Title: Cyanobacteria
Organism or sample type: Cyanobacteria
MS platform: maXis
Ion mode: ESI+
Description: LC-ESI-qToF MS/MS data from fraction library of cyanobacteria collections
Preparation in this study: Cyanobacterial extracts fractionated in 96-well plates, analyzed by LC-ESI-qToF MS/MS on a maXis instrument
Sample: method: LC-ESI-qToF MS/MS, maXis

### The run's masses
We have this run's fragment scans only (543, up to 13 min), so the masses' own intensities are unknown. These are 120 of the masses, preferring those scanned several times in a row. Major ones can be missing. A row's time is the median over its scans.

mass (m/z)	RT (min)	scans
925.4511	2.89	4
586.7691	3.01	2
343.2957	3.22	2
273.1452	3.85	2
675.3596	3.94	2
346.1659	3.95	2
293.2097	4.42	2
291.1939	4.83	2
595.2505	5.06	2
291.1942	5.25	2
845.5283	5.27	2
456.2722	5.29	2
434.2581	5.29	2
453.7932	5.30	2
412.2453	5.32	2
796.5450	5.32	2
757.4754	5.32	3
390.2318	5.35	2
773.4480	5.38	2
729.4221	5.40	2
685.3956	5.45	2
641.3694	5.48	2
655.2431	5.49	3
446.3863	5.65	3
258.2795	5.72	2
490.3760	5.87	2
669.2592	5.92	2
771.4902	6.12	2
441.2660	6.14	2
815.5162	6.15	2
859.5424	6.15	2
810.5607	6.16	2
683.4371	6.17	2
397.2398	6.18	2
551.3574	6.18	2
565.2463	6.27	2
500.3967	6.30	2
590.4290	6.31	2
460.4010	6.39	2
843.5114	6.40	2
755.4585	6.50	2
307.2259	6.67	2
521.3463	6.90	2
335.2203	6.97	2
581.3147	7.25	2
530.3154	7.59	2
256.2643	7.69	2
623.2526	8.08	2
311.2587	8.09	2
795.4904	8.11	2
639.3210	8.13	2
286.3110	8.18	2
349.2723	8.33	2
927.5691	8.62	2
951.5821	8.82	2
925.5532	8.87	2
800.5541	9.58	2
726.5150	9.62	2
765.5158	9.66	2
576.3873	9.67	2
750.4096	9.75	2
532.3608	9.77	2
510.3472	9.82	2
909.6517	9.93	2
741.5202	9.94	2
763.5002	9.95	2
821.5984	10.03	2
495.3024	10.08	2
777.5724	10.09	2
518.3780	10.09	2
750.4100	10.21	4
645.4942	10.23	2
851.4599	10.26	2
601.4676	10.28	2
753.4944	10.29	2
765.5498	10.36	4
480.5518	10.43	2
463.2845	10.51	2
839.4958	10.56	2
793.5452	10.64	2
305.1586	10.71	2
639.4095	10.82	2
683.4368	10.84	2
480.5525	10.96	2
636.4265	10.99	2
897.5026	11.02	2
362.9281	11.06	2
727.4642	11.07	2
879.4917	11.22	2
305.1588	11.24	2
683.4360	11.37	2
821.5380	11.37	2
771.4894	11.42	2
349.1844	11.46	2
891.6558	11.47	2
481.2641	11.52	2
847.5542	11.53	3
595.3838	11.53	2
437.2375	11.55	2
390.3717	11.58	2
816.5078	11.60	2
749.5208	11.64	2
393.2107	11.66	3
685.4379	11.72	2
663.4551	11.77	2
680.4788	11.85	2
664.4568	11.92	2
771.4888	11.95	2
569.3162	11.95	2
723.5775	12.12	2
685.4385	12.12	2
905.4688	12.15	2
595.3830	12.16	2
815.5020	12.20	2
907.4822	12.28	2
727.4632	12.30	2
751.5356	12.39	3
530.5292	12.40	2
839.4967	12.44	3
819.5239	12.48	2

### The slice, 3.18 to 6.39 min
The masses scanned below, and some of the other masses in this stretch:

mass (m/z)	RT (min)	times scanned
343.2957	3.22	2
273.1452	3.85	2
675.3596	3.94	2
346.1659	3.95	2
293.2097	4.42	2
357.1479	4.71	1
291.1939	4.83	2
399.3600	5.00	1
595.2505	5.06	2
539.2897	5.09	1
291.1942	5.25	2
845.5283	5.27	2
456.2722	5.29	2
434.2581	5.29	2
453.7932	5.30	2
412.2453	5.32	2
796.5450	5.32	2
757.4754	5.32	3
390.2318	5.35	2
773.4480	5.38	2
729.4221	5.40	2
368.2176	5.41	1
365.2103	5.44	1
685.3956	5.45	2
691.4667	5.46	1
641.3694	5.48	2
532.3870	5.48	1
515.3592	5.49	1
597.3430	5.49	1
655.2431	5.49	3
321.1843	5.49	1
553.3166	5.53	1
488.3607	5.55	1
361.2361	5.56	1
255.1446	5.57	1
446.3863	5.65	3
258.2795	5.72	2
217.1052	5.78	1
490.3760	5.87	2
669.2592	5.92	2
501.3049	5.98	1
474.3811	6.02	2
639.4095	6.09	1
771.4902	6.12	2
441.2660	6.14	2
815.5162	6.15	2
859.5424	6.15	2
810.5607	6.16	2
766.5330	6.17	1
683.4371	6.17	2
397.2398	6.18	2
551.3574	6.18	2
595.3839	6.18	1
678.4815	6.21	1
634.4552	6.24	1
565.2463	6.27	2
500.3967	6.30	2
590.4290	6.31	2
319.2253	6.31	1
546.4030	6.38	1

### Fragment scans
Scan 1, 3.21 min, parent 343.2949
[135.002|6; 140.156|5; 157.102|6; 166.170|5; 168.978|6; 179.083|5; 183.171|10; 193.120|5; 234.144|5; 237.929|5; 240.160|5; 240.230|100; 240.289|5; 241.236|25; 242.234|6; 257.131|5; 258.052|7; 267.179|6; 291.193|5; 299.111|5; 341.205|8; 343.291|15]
Best ion formula, uncertain: C19H39N2O3+. Confidence 0.90. Class: Carboxylic acids and derivatives.
Peak assignments:
  m/z 157.102 C12H13+
  m/z 240.230 C15H30NO+

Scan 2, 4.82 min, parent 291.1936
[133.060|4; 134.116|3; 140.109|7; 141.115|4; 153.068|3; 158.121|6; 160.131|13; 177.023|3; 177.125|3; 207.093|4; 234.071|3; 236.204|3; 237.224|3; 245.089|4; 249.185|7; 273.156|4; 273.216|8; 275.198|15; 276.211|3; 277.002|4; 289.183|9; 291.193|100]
Best ion formula, uncertain: C18H27O3+. A better scan would help confirm this.

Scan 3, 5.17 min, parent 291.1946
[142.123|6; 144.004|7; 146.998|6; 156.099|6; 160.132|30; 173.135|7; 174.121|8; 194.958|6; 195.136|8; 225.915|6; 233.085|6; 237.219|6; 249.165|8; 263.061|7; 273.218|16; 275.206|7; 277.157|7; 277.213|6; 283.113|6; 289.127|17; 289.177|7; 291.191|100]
Best ion formula, uncertain: C16H28NaO3+. This ion alone may not settle the call.

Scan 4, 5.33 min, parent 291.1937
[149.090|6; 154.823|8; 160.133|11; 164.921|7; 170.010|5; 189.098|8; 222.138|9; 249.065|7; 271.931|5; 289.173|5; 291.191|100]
Best ion formula, uncertain: C16H28NaO3+. This ion alone may not settle the call.

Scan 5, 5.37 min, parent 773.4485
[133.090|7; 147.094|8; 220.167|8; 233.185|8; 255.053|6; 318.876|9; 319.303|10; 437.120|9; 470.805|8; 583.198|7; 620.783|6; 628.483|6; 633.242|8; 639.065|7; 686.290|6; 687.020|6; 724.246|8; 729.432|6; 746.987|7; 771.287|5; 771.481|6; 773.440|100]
Best ion formula, uncertain: C41H66NaO12+. A better scan would help confirm this.

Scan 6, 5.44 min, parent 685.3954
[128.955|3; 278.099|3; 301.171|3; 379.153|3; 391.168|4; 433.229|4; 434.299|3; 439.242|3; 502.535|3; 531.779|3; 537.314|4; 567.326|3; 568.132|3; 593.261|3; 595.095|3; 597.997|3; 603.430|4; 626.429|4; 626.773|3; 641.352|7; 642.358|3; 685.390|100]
Best ion formula, uncertain: C34H62KO11+. This ion alone may not settle the call.

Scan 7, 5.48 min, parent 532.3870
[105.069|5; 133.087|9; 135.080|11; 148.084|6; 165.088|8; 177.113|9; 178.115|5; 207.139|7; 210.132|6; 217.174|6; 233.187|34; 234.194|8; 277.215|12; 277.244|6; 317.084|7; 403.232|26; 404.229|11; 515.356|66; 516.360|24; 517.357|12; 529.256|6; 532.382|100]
[M+NH4]+ of C28H50O8; best candidate, uncertain: CC(C)(C)CC(C)(C)c1ccc(OCCOCCOCCOCCOCCOCCOCCO)cc1. A better scan would help confirm this. Confidence 0.63.
Possible structures for C28H50O8 [M+NH4]+ (probability):
  0.63 CC(C)(C)CC(C)(C)c1ccc(OCCOCCOCCOCCOCCOCCOCCO)cc1
  0.03 CCCCCC(C)(C)c1ccc(OCCOCCOCCOCCOCCOCCOCCO)cc1
  0.34 something else
Peak assignments:
  m/z 105.069 C8H9+
  m/z 135.080 C9H11O+
  m/z 207.139 C13H19O2+
  m/z 210.132 C8H20NO5+
  m/z 277.215 C18H29O2+
  m/z 403.232 C20H35O8+
  m/z 404.229 C19H34NO8+
  m/z 515.356 C28H51O8+ loss of NH3
  m/z 532.382 precursor

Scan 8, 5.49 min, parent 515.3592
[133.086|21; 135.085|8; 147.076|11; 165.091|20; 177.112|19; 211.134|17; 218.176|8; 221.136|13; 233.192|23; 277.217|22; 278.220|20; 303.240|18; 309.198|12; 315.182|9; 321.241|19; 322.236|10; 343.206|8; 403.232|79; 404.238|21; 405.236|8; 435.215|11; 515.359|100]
Elutes with scan 7, and the two masses fit one molecule, C28H50O8, as [M+NH4]+ there and [M+H]+ here. [M+H]+ of C28H50O8; best candidate, uncertain: CC(C)(C)CC(C)(C)c1ccc(OCCOCCOCCOCCOCCOCCOCCO)cc1. Confidence 0.57.
Possible structures for C28H50O8 [M+H]+ (probability):
  0.57 CC(C)(C)CC(C)(C)c1ccc(OCCOCCOCCOCCOCCOCCOCCO)cc1
  0.43 something else
Peak assignments:
  m/z 165.091 C10H13O2+
  m/z 211.134 C12H19O3+
  m/z 233.192 C16H25O+
  m/z 277.217 C18H29O2+
  m/z 315.182 C16H27O6+
  m/z 321.241 C20H33O3+
  m/z 403.232 C20H35O8+
  m/z 515.359 precursor

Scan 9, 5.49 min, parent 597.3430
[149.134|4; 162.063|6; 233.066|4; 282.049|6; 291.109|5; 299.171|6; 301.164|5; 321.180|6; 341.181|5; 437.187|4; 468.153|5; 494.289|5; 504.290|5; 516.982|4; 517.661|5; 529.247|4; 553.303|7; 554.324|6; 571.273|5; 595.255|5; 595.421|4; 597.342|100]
Best ion formula, uncertain: C30H54KO9+. This ion alone may not settle the call.

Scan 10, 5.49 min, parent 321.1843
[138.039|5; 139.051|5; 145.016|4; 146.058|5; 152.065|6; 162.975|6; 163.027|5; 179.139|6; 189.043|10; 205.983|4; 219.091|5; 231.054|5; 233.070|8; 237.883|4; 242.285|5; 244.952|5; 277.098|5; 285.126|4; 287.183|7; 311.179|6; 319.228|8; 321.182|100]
Best ion formula, uncertain: C20H26NaO2+. This ion alone may not settle the call.

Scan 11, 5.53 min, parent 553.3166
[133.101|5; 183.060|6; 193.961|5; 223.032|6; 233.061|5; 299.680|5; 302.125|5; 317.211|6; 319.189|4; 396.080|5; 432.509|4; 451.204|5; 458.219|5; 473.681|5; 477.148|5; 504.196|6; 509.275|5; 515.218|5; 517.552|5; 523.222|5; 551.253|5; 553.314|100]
Elutes with scan 7, and together they fit one molecule, C28H50O8, as [M+NH4]+ there and [M+K]+ here. The ion is then C28H50KO8+.

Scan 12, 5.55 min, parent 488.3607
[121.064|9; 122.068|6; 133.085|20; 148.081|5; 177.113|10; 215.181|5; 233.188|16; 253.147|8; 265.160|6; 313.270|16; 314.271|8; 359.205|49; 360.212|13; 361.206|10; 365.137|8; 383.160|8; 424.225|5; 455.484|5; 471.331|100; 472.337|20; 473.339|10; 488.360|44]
[M+NH4]+ of C26H46O7; best candidate, uncertain: CC(C)(C)CC(C)(C)c1ccc(OCCOCCOCCOCCOCCOCCO)cc1. A better scan would help confirm this. Confidence 0.68.
Possible structures for C26H46O7 [M+NH4]+ (probability):
  0.68 CC(C)(C)CC(C)(C)c1ccc(OCCOCCOCCOCCOCCOCCO)cc1
  0.32 something else
Peak assignments:
  m/z 121.064 C8H9O+
  m/z 215.181 C16H23+
  m/z 233.188 C16H25O+
  m/z 265.160 C19H21O+
  m/z 313.270 C19H37O3+
  m/z 314.271 C18H36NO3+
  m/z 359.205 C18H31O7+
  m/z 471.331 C26H47O7+ loss of NH3
  m/z 488.360 precursor

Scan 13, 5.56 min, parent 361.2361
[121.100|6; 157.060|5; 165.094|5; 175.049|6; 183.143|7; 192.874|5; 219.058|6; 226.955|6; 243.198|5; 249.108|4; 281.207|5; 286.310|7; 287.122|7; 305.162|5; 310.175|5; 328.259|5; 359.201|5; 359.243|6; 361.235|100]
Best ion formula, uncertain: C22H33O4+. A better scan would help confirm this.

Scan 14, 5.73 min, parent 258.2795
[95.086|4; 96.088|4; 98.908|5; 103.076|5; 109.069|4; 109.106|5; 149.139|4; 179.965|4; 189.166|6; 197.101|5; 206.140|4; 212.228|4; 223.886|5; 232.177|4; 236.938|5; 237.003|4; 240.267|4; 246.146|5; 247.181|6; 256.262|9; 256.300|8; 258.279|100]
Best ion formula, uncertain: C16H36NO+.

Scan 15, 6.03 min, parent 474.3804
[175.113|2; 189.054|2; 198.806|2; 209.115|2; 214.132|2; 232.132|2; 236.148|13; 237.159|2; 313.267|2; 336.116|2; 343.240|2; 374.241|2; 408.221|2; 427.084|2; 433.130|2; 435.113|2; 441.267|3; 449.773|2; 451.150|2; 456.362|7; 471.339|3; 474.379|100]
Best ion formula, uncertain: C26H52NO6+. A better scan would help confirm this.

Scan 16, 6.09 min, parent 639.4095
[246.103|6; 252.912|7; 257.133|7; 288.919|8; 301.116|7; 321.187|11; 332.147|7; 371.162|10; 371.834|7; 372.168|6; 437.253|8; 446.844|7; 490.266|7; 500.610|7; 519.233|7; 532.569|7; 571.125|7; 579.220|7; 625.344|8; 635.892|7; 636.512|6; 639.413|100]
Best ion formula, uncertain: C33H60NaO10+. This ion alone may not settle the call.

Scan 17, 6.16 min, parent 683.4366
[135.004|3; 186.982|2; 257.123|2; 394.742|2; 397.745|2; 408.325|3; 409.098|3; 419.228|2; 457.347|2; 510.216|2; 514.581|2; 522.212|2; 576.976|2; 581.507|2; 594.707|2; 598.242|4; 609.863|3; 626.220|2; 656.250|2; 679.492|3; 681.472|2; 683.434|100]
Best ion formula, uncertain: C35H64NaO11+. This ion alone may not settle the call.

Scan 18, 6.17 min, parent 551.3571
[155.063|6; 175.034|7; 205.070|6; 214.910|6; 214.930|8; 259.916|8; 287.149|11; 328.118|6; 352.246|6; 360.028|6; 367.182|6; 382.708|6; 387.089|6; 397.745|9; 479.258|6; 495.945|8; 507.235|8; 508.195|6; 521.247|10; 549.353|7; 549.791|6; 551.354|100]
Best ion formula, uncertain: C29H52NaO8+. This ion alone may not settle the call.

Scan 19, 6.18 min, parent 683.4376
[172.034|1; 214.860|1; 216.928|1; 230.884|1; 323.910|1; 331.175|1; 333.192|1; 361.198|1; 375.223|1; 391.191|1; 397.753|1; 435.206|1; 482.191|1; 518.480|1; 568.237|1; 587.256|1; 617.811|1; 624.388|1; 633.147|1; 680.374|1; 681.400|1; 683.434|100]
Best ion formula, uncertain: C35H64NaO11+. This ion alone may not settle the call.

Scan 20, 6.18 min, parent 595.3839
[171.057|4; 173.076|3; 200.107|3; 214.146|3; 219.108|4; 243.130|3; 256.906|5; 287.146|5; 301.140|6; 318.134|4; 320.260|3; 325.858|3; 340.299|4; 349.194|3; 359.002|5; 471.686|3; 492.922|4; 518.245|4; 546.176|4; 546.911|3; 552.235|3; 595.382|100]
Best ion formula, uncertain: C31H56NaO9+. This ion alone may not settle the call.

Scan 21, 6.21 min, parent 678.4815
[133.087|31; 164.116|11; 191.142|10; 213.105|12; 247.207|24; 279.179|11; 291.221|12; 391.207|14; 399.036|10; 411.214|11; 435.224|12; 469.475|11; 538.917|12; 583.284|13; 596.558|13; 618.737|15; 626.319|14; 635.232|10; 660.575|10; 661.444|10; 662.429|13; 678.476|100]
Best ion formula, uncertain: C35H68NO11+. A better scan would help confirm this.

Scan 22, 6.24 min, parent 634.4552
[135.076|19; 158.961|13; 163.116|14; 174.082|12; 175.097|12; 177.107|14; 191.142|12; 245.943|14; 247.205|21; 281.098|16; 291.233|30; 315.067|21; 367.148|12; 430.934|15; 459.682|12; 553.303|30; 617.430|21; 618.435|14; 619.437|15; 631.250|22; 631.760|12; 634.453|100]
Best ion formula, uncertain: C33H64NO10+.

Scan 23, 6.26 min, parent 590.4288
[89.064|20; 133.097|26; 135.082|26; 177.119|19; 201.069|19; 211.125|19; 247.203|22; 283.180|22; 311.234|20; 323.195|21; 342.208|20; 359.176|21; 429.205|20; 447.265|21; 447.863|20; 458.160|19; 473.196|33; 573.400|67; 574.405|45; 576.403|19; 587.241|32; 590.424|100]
Best ion formula, uncertain: C31H60NO9+. A better scan would help confirm this. Some main peaks are unassigned, so the spectrum may be mixed.

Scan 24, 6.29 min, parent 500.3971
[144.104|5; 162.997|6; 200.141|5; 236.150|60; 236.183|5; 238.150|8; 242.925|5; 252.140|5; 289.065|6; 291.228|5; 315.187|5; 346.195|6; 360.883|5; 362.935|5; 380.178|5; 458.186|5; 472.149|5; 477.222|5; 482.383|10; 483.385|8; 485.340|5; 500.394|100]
Best ion formula, uncertain: C28H54NO6+. Confidence 0.60.
Peak assignments:
  m/z 144.104 C7H14NO2+
  m/z 200.141 C14H18N+
  m/z 236.150 C10H22NO5+
  m/z 482.383 C28H52NO5+ loss of H2O
  m/z 500.394 precursor

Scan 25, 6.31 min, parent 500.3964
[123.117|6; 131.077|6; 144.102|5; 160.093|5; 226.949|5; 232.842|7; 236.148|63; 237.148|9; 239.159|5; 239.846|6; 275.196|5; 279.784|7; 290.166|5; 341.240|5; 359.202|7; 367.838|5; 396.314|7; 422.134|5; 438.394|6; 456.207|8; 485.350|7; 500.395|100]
Best ion formula, uncertain: C28H54NO6+. Confidence 0.58.
Peak assignments:
  m/z 123.117 C9H15+
  m/z 144.102 C7H14NO2+
  m/z 236.148 C10H22NO5+
  m/z 237.148 C14H21O3+
  m/z 396.314 C23H42NO4+
  m/z 438.394 C27H52NO3+ loss of CH2O3
  m/z 500.395 precursor

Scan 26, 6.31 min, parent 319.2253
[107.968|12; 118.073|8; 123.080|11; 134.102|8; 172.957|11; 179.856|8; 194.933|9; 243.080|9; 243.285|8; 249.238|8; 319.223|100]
Best ion formula, uncertain: C20H31O3+. A better scan would help confirm this.

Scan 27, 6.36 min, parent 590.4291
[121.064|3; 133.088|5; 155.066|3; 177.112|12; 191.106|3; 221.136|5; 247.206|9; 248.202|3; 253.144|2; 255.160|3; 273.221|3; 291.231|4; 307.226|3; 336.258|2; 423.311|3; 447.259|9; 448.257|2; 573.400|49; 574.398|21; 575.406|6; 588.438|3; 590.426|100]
Best ion formula, uncertain: C31H60NO9+. A better scan would help confirm this. Confidence 0.57.
Peak assignments:
  m/z 121.064 C8H9O+
  m/z 191.106 C12H15O2+
  m/z 247.206 C17H27O+
  m/z 248.202 C16H26NO+
  m/z 253.144 C14H21O4+
  m/z 255.160 C14H23O4+
  m/z 273.221 C19H29O+
  m/z 291.231 C19H31O2+
  m/z 307.226 C19H31O3+
  m/z 447.259 C22H39O9+
  m/z 448.257 C21H38NO9+
  m/z 573.400 C31H57O9+ loss of NH3
  m/z 574.398 C30H56NO9+ loss of CH4
  m/z 590.426 precursor

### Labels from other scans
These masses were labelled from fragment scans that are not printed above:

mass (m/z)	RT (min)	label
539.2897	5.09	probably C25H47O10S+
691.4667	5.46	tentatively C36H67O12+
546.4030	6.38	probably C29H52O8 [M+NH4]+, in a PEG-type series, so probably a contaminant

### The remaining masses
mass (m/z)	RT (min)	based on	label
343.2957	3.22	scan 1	tentatively C19H39N2O3+
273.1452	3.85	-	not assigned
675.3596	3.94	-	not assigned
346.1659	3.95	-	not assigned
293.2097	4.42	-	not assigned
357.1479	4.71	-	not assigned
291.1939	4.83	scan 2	tentatively C18H27O3+
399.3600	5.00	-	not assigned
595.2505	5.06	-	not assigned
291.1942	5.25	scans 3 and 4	tentatively C16H28NaO3+
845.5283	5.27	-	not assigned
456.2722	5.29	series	likely an ethoxylated polymer, one of a series 44.026 Da apart in neutral mass
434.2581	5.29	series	likely an ethoxylated polymer, one of a series 44.026 Da apart in neutral mass
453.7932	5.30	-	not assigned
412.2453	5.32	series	likely an ethoxylated polymer, one of a series 44.026 Da apart in neutral mass
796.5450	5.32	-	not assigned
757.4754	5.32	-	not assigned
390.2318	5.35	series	likely an ethoxylated polymer, one of a series 44.026 Da apart in neutral mass
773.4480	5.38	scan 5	tentatively C41H66NaO12+, in a PEG-type series, so probably a contaminant
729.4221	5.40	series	likely an ethoxylated polymer, one of a series 44.026 Da apart in neutral mass
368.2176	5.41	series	likely an ethoxylated polymer, one of a series 44.026 Da apart in neutral mass
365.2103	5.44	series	likely an ethoxylated polymer, one of a series 44.026 Da apart in neutral mass
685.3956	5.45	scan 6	tentatively C34H62KO11+, in a PEG-type series, so probably a contaminant
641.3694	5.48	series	likely an ethoxylated polymer, one of a series 44.026 Da apart in neutral mass
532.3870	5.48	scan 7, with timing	probably [M+NH4]+ of the molecule that gives 515.3592 (C28H50O8), usually a lab contaminant
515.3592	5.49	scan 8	tentatively CC(C)(C)CC(C)(C)c1ccc(OCCOCCOCCOCCOCCOCCOCCO)cc1, C28H50O8 [M+H]+, usually a lab contaminant
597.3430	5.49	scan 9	tentatively C30H54KO9+, in a PEG-type series, so probably a contaminant
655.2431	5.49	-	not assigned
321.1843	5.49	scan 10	tentatively C20H26NaO2+, in a PEG-type series, so probably a contaminant
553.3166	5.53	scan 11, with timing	probably [M+K]+ of the molecule that gives 515.3592 (C28H50O8), usually a lab contaminant
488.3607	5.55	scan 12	tentatively CC(C)(C)CC(C)(C)c1ccc(OCCOCCOCCOCCOCCOCCO)cc1, C26H46O7 [M+NH4]+, usually a lab contaminant
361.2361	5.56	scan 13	tentatively C22H33O4+
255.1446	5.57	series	likely an ethoxylated polymer, one of a series 44.026 Da apart in neutral mass
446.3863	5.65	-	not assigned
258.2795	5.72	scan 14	tentatively C16H36NO+
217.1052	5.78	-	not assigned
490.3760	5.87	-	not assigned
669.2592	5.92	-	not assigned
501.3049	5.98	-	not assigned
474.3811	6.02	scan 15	tentatively C26H52NO6+
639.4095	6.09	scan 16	tentatively C33H60NaO10+
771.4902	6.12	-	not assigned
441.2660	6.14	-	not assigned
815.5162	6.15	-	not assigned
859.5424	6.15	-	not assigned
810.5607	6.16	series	likely an ethoxylated polymer, one of a series 44.026 Da apart in neutral mass
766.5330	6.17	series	likely an ethoxylated polymer, one of a series 44.026 Da apart in neutral mass
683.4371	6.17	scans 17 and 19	tentatively C35H64NaO11+
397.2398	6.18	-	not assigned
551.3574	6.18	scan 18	tentatively C29H52NaO8+
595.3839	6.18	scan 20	tentatively C31H56NaO9+
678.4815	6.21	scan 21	tentatively C35H68NO11+, in a PEG-type series, so probably a contaminant
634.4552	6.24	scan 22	tentatively C33H64NO10+, in a PEG-type series, so probably a contaminant
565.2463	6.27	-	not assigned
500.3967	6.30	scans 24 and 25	tentatively C28H54NO6+
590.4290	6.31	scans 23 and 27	tentatively C31H60NO9+ (the spectrum may be mixed), in a PEG-type series, so probably a contaminant
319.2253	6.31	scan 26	tentatively C20H31O3+

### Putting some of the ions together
- At 5.49 min, 3 masses probably come from one molecule, tentatively CC(C)(C)CC(C)(C)c1ccc(OCCOCCOCCOCCOCCOCCOCCO)cc1 (C28H50O8), usually a lab contaminant: 515.3592 [M+H]+, 532.3870 [M+NH4]+ and 553.3166 [M+K]+.